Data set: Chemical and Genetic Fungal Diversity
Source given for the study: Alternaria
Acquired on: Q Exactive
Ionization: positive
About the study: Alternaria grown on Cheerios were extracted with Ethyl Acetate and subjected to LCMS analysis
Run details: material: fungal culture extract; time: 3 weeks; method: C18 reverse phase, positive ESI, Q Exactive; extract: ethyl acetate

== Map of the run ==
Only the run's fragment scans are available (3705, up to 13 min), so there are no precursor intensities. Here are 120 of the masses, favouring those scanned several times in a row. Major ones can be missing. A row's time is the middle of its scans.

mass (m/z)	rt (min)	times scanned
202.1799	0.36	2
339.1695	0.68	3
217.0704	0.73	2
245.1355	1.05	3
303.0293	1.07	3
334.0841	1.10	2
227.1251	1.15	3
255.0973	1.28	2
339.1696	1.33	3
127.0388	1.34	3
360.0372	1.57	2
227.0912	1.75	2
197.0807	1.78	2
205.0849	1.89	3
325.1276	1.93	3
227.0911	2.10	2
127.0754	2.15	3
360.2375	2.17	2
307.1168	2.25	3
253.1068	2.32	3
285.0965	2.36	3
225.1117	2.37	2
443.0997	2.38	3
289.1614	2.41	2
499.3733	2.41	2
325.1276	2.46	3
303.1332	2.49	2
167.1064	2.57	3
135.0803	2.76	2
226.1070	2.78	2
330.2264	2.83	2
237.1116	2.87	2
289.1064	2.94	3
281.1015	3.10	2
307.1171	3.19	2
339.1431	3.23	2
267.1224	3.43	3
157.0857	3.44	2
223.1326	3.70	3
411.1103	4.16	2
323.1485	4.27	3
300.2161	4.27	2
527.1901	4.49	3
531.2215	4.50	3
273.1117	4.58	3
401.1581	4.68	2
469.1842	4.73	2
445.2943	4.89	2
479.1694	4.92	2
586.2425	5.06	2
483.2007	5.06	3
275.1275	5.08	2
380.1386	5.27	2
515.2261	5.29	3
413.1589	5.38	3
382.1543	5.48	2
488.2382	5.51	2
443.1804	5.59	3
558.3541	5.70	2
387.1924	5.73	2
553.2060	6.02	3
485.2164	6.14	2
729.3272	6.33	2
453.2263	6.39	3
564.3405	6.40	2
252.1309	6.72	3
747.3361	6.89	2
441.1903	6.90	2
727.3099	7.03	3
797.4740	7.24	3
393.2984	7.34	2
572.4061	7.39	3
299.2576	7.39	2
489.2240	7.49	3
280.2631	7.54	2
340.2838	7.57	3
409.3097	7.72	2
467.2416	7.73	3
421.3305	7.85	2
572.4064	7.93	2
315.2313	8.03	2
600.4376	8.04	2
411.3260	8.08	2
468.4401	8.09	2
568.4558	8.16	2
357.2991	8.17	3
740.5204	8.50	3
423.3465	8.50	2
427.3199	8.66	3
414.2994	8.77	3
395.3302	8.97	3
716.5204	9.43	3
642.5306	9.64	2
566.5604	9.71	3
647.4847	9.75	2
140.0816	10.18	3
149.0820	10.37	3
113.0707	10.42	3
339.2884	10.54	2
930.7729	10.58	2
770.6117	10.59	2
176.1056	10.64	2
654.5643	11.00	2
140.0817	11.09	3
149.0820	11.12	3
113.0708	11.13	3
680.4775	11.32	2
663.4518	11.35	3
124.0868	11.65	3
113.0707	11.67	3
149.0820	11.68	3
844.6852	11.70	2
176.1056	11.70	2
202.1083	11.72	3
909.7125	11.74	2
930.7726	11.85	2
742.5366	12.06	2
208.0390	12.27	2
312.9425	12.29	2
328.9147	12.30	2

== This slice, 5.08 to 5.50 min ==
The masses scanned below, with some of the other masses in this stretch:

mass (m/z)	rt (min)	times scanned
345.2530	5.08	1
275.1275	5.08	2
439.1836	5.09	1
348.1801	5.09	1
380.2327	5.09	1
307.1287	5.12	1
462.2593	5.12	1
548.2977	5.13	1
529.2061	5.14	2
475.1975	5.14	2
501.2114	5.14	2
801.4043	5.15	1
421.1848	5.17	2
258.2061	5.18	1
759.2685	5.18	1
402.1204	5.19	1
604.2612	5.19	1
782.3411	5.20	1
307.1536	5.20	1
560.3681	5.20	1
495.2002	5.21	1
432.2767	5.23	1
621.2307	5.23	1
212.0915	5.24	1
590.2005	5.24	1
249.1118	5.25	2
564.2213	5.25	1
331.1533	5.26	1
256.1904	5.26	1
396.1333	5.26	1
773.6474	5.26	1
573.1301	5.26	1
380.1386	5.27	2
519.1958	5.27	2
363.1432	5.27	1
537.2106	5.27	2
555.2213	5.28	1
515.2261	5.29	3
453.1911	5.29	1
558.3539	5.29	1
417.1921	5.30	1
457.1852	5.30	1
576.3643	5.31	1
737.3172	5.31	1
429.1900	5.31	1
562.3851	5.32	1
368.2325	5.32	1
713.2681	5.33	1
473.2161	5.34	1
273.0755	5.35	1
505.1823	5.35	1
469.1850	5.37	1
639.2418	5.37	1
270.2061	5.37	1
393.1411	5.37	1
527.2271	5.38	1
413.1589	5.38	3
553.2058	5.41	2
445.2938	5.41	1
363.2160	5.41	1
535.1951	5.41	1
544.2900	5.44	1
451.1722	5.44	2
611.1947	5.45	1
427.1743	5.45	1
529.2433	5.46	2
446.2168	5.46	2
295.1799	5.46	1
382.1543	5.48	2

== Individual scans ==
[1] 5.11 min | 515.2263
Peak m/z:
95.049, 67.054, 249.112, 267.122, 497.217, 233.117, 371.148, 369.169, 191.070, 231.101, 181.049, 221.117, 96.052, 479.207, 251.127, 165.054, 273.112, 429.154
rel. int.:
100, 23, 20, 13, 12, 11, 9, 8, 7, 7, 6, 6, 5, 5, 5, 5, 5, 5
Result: Ion formula C28H35O9+; adduct and structure open. (p = 1.00).
Assigned peaks: 497.217: C28H33O8+ (loss of H2O) | 479.207: C28H31O7+ (loss of 2 H2O) | 429.154: C23H25O8+ (loss of C5H10O) | 371.148: C21H23O6+ (loss of C7H12O3) | 369.169: C22H25O5+ (loss of C6H10O4) | 273.112: C16H17O4+ | 267.122: C14H19O5+ | 251.127: C14H19O4+ | 249.112: C14H17O4+ | 233.117: C14H17O3+ | 231.101: C14H15O3+ | 221.117: C13H17O3+ | 191.070: C11H11O3+ | 181.049: C9H9O4+ | 165.054: C9H9O3+ | 95.049: C6H7O+ | 67.054: C5H7+

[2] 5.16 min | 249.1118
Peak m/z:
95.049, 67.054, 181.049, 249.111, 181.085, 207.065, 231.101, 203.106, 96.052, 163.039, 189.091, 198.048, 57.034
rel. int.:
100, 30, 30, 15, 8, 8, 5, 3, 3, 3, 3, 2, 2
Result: Ion formula C14H17O4+; adduct and structure open. (p = 1.00).
Assigned peaks: 249.111: C14H17O4+ (precursor) | 231.101: C14H15O3+ (loss of H2O) | 207.065: C11H11O4+ (loss of C3H6) | 181.085: C10H13O3+ (loss of C4H4O) | 181.049: C9H9O4+ (loss of C5H8) | 95.049: C6H7O+ (loss of C8H10O3) | 67.054: C5H7+ (loss of C9H10O4)

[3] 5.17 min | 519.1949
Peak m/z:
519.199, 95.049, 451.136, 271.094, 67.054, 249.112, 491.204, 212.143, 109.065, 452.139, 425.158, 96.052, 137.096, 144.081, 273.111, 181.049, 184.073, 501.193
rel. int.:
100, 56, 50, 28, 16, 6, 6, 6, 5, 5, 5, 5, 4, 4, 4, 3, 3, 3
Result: Low-mass fragments fit 144.081 C10H10N+, 137.096 C9H13O+, 109.065 C7H9O+, 95.049 C6H7O+, 67.054 C5H7+.

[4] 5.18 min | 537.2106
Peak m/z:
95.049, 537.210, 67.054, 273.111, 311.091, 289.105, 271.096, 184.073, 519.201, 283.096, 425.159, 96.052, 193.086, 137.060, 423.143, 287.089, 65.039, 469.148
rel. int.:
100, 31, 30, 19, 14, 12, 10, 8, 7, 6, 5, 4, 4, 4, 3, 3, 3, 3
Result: Ion formula C30H33O9+; adduct and structure open. (p = 0.98).
Assigned peaks: 537.210: C30H33O9+ (precursor) | 519.201: C30H31O8+ (loss of H2O) | 425.159: C24H25O7+ (loss of C6H8O2) | 311.091: C18H15O5+ | 283.096: C17H15O4+ | 273.111: C16H17O4+ | 271.096: C16H15O4+ | 193.086: C11H13O3+ | 95.049: C6H7O+ | 67.054: C5H7+

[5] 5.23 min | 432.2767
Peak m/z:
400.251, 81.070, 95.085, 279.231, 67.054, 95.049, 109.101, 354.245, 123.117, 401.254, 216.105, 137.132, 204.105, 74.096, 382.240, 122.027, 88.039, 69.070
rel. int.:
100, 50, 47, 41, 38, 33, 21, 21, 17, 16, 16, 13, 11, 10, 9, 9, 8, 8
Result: C22H42NO5S+; most likely C22H41NO5S as [M+H]+. No structure assigned. (p = 0.88).
Assigned peaks: 400.251: C21H38NO4S+ (loss of CH4O) | 382.240: C21H36NO3S+ | 354.245: C20H36NO2S+ (loss of C2H6O3) | 279.231: C18H31O2+ (loss of C4H11NO3S) | 216.105: C10H18NO2S+ | 204.105: C9H18NO2S+ | 137.132: C10H17+ | 123.117: C9H15+ | 122.027: C3H8NO2S+ | 109.101: C8H13+ | 95.085: C7H11+ | 95.049: C6H7O+ | 88.039: C3H6NO2+ | 81.070: C6H9+ | 74.096: C4H12N+ | 69.070: C5H9+ | 67.054: C5H7+

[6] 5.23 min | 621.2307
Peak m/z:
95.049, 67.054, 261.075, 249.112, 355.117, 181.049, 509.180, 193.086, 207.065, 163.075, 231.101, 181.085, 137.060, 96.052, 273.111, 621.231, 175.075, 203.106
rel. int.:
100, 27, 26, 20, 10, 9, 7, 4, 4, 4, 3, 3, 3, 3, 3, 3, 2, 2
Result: Best ion formula, uncertain: C34H37O11+. Another ion of the same compound would help confirm this. (p = 0.52).
Assigned peaks: 621.231: C34H37O11+ (precursor) | 509.180: C28H29O9+ (loss of C6H8O2) | 355.117: C20H19O6+ | 261.075: C14H13O5+ | 249.112: C14H17O4+ | 193.086: C11H13O3+ | 181.049: C9H9O4+ | 95.049: C6H7O+ | 67.054: C5H7+

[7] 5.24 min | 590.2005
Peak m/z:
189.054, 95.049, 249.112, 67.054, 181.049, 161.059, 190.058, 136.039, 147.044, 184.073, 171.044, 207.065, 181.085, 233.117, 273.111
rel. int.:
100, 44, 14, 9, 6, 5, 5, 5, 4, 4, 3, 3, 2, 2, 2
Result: Tentative formulas, best first: C32H32NO10+, score 0.55. Assuming C32H32NO10+: assigned ions: 249.112 C14H17O4+, 189.054 C11H9O3+, 181.049 C9H9O4+, 161.059 C10H9O2+, 147.044 C9H7O2+, 136.039 C7H6NO2+, 95.049 C6H7O+, 67.054 C5H7+.

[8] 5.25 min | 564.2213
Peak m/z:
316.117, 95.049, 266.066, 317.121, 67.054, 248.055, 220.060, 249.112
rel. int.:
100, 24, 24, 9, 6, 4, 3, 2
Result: Low-mass fragments fit 95.049 C6H7O+, 67.054 C5H7+.

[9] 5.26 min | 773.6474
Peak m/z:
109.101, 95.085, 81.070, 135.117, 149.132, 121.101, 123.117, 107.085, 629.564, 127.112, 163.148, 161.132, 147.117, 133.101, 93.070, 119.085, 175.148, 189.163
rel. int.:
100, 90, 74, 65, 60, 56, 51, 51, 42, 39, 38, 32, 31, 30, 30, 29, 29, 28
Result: Low-mass fragments fit 163.148 C12H19+, 161.132 C12H17+, 149.132 C11H17+, 147.117 C11H15+, 135.117 C10H15+, 133.101 C10H13+, 127.112 C8H15O+, 123.117 C9H15+, 121.101 C9H13+, 119.085 C9H11+, 109.101 C8H13+, 107.085 C8H11+, 95.085 C7H11+, 93.070 C7H9+, 81.070 C6H9+.

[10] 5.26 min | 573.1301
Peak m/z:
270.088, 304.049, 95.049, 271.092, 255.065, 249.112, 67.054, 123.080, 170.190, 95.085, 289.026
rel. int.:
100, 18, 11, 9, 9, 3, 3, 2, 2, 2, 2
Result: Tentative formulas, best first: C21H25N4O15+, score 0.16. Low-mass fragments fit 95.049 C6H7O+.

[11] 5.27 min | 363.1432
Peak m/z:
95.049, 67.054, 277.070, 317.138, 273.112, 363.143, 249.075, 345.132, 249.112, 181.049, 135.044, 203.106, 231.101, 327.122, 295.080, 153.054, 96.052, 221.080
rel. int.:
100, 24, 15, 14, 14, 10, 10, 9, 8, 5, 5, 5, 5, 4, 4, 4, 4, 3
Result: Ion formula C19H23O7+; adduct and structure open. (p = 1.00).
Assigned peaks: 363.143: C19H23O7+ (precursor) | 345.132: C19H21O6+ (loss of H2O) | 327.122: C19H19O5+ (loss of 2 H2O) | 317.138: C18H21O5+ (loss of CH2O2) | 277.070: C14H13O6+ (loss of C5H10O) | 273.112: C16H17O4+ (loss of C3H6O3) | 249.112: C14H17O4+ (loss of C5H6O3) | 249.075: C13H13O5+ (loss of C6H10O2) | 231.101: C14H15O3+ (loss of C5H8O4) | 203.106: C13H15O2+ (loss of C6H8O5) | 181.049: C9H9O4+ (loss of C10H14O3) | 135.044: C8H7O2+ | 95.049: C6H7O+ | 67.054: C5H7+

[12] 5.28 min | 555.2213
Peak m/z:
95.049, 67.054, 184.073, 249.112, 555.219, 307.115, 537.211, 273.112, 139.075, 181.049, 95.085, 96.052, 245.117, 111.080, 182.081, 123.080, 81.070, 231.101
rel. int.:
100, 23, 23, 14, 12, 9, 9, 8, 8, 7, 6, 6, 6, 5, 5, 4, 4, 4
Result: Low-mass fragments fit 111.080 C7H11O+, 95.085 C7H11+, 95.049 C6H7O+, 67.054 C5H7+.

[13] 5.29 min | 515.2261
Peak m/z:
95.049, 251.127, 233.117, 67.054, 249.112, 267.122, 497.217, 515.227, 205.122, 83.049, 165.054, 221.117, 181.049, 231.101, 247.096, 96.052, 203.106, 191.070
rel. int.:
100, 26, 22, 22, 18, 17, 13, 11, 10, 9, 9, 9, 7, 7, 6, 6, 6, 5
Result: Ion formula C28H35O9+; adduct and structure open. (p = 1.00).
Assigned peaks: 515.227: C28H35O9+ (precursor) | 497.217: C28H33O8+ (loss of H2O) | 267.122: C14H19O5+ | 251.127: C14H19O4+ | 249.112: C14H17O4+ | 247.096: C14H15O4+ | 233.117: C14H17O3+ | 231.101: C14H15O3+ | 221.117: C13H17O3+ | 205.122: C13H17O2+ | 203.106: C13H15O2+ | 191.070: C11H11O3+ | 181.049: C9H9O4+ | 165.054: C9H9O3+ | 95.049: C6H7O+ | 83.049: C5H7O+ | 67.054: C5H7+

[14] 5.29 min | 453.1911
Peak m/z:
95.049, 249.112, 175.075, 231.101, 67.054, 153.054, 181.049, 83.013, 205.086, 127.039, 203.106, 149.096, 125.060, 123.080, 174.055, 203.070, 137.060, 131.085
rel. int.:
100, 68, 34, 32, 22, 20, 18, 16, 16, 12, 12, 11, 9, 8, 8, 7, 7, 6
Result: Tentative formulas, best first: C26H29O7+, score 0.25. Low-mass fragments fit 153.054 C8H9O3+, 149.096 C10H13O+, 137.060 C8H9O2+, 131.085 C10H11+, 127.039 C6H7O3+, 125.060 C7H9O2+, 123.080 C8H11O+, 95.049 C6H7O+, 83.013 C4H3O2+, 67.054 C5H7+.

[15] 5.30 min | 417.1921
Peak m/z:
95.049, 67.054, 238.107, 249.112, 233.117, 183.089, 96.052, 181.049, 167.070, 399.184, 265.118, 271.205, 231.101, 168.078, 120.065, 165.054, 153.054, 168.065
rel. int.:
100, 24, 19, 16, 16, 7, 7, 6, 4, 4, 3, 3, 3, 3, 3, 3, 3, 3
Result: C23H29O7+; most likely C23H28O7 as [M+H]+. No structure assigned. (p = 0.79).
Assigned peaks: 249.112: C14H17O4+ (loss of C9H12O3) | 233.117: C14H17O3+ (loss of C9H12O4) | 181.049: C9H9O4+ | 167.070: C9H11O3+ | 95.049: C6H7O+ | 67.054: C5H7+
Ranked candidates for C23H28O7 [M+H]+: JBIR-59, CC=CC=CC(O)=C1C(=O)C(C)=C(O)C2(C)OC3(O)C(C)(O)C(C)=CC(=O)C3(C)C12 (0.18) | not listed (0.82)

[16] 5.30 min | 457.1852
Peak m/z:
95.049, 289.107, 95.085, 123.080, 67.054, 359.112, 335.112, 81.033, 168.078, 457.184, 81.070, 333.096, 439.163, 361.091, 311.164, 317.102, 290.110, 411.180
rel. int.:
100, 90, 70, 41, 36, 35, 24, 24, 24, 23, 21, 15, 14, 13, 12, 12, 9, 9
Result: Ion formula C25H29O8+; adduct and structure open. (p = 0.99).
Assigned peaks: 457.184: C25H29O8+ (precursor) | 411.180: C24H27O6+ (loss of CH2O2) | 361.091: C18H17O8+ (loss of C7H12) | 359.112: C19H19O7+ (loss of C6H10O) | 335.112: C17H19O7+ (loss of C8H10O) | 333.096: C17H17O7+ (loss of C8H12O) | 317.102: C17H17O6+ (loss of C8H12O2) | 311.164: C20H23O3+ (loss of C5H6O5) | 289.107: C16H17O5+ (loss of C9H12O3) | 168.078: C9H12O3+• | 123.080: C8H11O+ | 95.085: C7H11+ | 95.049: C6H7O+ | 81.070: C6H9+ | 81.033: C5H5O+ | 67.054: C5H7+

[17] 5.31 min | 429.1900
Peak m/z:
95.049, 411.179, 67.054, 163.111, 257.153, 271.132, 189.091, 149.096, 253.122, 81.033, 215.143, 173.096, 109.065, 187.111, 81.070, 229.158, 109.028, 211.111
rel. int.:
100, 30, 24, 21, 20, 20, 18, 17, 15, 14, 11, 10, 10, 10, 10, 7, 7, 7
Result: Ion formula C24H29O7+; adduct and structure open. (p = 0.99).
Assigned peaks: 411.179: C24H27O6+ (loss of H2O) | 271.132: C17H19O3+ (loss of C7H10O4) | 257.153: C17H21O2+ (loss of C7H8O5) | 253.122: C17H17O2+ (loss of C7H12O5) | 229.158: C16H21O+ | 215.143: C15H19O+ | 211.111: C15H15O+ | 189.091: C12H13O2+ | 187.111: C13H15O+ | 173.096: C12H13O+ | 163.111: C11H15O+ | 149.096: C10H13O+ | 109.065: C7H9O+ | 109.028: C6H5O2+ | 95.049: C6H7O+ | 81.070: C6H9+ | 81.033: C5H5O+ | 67.054: C5H7+

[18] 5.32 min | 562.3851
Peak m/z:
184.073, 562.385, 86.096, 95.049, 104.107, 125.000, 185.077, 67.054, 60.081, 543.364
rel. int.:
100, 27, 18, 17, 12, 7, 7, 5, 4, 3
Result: LPC 21:2, C29H56NO7P, [M+H]+; lysophosphatidylcholine by its class-specific fragments.
Assigned peaks: 562.385: C29H57NO7P+ (precursor) | 184.073: C5H15NO4P+ | 125.000: C2H6O4P+ | 104.107: C5H14NO+ | 95.049: C6H7O+ | 86.096: C5H12N+ | 67.054: C5H7+ | 60.081: C3H10N+

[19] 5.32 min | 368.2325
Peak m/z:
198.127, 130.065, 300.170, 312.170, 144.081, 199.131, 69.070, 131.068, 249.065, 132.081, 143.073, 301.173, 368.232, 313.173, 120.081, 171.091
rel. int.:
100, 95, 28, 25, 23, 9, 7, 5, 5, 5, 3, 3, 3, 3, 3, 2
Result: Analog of Tryprostatin B (CC(C)=CCc1[nH]c2ccccc2c1CC1NC(=O)C2CCCN2C1=O); mass difference +16.0313, +CH4. That gives C22H29N3O2 ([M+H]+). Treat the relationship as a lead only.
Assigned peaks: 368.232: C22H30N3O2+ (precursor) | 312.170: C18H22N3O2+ (loss of C4H8) | 300.170: C17H22N3O2+ (loss of C5H8) | 198.127: C14H16N+ (loss of C8H14N2O2) | 171.091: C11H11N2+ (loss of C11H19NO2) | 130.065: C9H8N+ | 69.070: C5H9+

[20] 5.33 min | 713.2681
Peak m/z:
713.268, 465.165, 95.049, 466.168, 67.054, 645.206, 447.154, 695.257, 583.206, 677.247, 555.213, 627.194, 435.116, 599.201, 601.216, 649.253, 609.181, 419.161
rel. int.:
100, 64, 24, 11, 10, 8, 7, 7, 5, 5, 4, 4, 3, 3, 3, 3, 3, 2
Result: Mass differences fit H2O to 695.257, C5H8 to 645.206. Low-mass fragments fit 95.049 C6H7O+, 67.054 C5H7+.

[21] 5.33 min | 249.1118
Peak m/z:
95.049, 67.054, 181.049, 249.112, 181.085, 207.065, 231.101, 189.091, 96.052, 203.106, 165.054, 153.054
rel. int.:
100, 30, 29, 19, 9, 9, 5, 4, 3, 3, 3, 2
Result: Ion formula C14H17O4+; adduct and structure open. (p = 1.00).
Assigned peaks: 249.112: C14H17O4+ (precursor) | 231.101: C14H15O3+ (loss of H2O) | 207.065: C11H11O4+ (loss of C3H6) | 181.085: C10H13O3+ (loss of C4H4O) | 181.049: C9H9O4+ (loss of C5H8) | 95.049: C6H7O+ (loss of C8H10O3) | 67.054: C5H7+ (loss of C9H10O4)

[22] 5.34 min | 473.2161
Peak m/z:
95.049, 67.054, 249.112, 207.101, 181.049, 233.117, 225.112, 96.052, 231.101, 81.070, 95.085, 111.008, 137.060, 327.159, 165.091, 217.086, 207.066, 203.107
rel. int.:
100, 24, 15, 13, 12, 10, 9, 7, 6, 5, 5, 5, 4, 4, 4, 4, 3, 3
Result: Best ion formula, uncertain: C26H33O8+. (p = 0.78).
Assigned peaks: 249.112: C14H17O4+ | 233.117: C14H17O3+ | 231.101: C14H15O3+ | 225.112: C12H17O4+ | 207.101: C12H15O3+ | 181.049: C9H9O4+ | 137.060: C8H9O2+ | 111.008: C5H3O3+ | 95.085: C7H11+ | 95.049: C6H7O+ | 81.070: C6H9+ | 67.054: C5H7+

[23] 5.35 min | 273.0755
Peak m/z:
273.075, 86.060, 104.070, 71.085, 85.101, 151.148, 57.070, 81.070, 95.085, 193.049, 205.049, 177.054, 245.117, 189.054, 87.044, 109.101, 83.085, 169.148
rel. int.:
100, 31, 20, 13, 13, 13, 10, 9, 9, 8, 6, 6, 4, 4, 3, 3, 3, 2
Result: C15H13O5+; most likely C15H12O5 as [M+H]+. No structure assigned.

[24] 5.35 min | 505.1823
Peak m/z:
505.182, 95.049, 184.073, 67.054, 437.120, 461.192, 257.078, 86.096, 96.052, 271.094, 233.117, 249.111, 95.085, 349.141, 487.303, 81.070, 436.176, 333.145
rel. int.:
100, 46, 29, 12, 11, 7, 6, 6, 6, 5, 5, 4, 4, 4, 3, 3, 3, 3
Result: Mass differences fit CO2 to 461.192, C5H8 to 437.120. Low-mass fragments fit 95.085 C7H11+, 95.049 C6H7O+, 86.096 C5H12N+, 81.070 C6H9+, 67.054 C5H7+.

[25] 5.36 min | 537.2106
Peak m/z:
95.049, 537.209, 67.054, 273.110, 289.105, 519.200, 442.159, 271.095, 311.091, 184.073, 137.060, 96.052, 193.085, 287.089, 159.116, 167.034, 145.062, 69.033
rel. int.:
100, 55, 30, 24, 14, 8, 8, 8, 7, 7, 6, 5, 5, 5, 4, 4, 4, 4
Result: Ion formula C30H33O9+; adduct and structure open. (p = 0.98).
Assigned peaks: 537.209: C30H33O9+ (precursor) | 519.200: C30H31O8+ (loss of H2O) | 311.091: C18H15O5+ | 193.085: C11H13O3+ | 167.034: C8H7O4+ | 159.116: C12H15+ | 137.060: C8H9O2+ | 95.049: C6H7O+ | 67.054: C5H7+

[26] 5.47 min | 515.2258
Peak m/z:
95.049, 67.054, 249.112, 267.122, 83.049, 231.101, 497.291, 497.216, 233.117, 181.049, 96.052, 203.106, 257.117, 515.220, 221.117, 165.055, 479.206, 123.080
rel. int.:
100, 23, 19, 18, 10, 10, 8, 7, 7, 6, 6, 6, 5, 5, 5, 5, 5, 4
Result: C28H35O9+; most likely C28H34O9 as [M+H]+. No structure assigned. (p = 0.76).
Assigned peaks: 497.216: C28H33O8+ (loss of H2O) | 479.206: C28H31O7+ (loss of 2 H2O) | 267.122: C14H19O5+ | 257.117: C16H17O3+ | 249.112: C14H17O4+ | 233.117: C14H17O3+ | 231.101: C14H15O3+ | 221.117: C13H17O3+ | 203.106: C13H15O2+ | 181.049: C9H9O4+ | 165.055: C9H9O3+ | 123.080: C8H11O+ | 95.049: C6H7O+ | 83.049: C5H7O+ | 67.054: C5H7+

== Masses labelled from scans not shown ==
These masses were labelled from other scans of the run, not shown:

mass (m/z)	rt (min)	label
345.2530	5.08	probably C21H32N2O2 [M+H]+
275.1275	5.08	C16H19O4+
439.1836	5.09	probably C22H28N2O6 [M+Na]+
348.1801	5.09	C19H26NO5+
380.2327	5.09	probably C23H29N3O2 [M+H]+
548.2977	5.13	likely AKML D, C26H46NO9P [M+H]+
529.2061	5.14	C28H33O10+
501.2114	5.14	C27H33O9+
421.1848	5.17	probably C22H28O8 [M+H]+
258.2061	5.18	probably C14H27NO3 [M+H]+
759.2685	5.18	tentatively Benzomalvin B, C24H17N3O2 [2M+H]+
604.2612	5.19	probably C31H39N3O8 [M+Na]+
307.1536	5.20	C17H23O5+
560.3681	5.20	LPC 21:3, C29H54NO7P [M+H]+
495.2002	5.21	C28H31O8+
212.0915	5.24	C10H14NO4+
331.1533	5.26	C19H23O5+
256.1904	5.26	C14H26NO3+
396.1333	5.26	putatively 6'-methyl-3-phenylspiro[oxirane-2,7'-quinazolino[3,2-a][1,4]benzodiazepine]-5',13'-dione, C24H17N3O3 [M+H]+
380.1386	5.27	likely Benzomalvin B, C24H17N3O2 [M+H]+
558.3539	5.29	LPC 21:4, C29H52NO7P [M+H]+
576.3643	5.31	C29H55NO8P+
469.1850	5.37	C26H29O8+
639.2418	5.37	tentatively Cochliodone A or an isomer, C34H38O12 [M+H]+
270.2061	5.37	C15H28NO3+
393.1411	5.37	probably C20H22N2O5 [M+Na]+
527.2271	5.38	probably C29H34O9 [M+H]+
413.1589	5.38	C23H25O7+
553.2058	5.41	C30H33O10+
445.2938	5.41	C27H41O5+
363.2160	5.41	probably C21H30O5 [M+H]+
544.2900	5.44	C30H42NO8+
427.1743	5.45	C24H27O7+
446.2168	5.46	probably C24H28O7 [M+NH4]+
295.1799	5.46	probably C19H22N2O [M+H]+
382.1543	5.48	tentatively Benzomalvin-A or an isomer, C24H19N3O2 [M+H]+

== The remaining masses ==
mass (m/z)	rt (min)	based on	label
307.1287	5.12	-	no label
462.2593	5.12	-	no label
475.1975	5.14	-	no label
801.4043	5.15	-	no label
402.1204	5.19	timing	probably [M+Na]+ of the molecule that gives 380.1386 (likely Benzomalvin B)
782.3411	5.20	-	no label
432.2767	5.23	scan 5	probably C22H41NO5S [M+H]+
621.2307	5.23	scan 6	tentatively C34H37O11+
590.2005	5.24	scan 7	no label
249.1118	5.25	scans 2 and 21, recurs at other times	C14H17O4+ (perhaps background, or a peak's tail)
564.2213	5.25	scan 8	no label
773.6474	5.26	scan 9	no label
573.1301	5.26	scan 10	no label
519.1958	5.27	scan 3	no label
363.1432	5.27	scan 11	C19H23O7+
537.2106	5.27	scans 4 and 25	C30H33O9+
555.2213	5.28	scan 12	no label
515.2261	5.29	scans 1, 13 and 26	probably C28H34O9 [M+H]+
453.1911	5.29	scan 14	no label
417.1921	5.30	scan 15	probably C23H28O7 [M+H]+
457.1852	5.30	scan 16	C25H29O8+
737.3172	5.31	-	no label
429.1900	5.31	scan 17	C24H29O7+
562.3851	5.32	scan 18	LPC 21:2, C29H56NO7P [M+H]+
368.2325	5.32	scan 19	probably C22H29N3O2 [M+H]+
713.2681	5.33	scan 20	no label
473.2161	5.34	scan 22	tentatively C26H33O8+
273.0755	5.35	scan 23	probably C15H12O5 [M+H]+
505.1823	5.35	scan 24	no label
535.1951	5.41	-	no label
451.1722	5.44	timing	probably [M+Na]+ of the molecule that gives 446.2168 (C24H28O7)
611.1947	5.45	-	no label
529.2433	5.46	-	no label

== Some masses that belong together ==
- At 5.27 min, 2 masses probably come from one molecule, likely Benzomalvin B (C24H17N3O2): 380.1386 [M+H]+ and 402.1204 [M+Na]+.
- At 5.46 min, 2 masses probably come from one molecule, C24H28O7: 446.2168 [M+NH4]+ and 451.1722 [M+Na]+.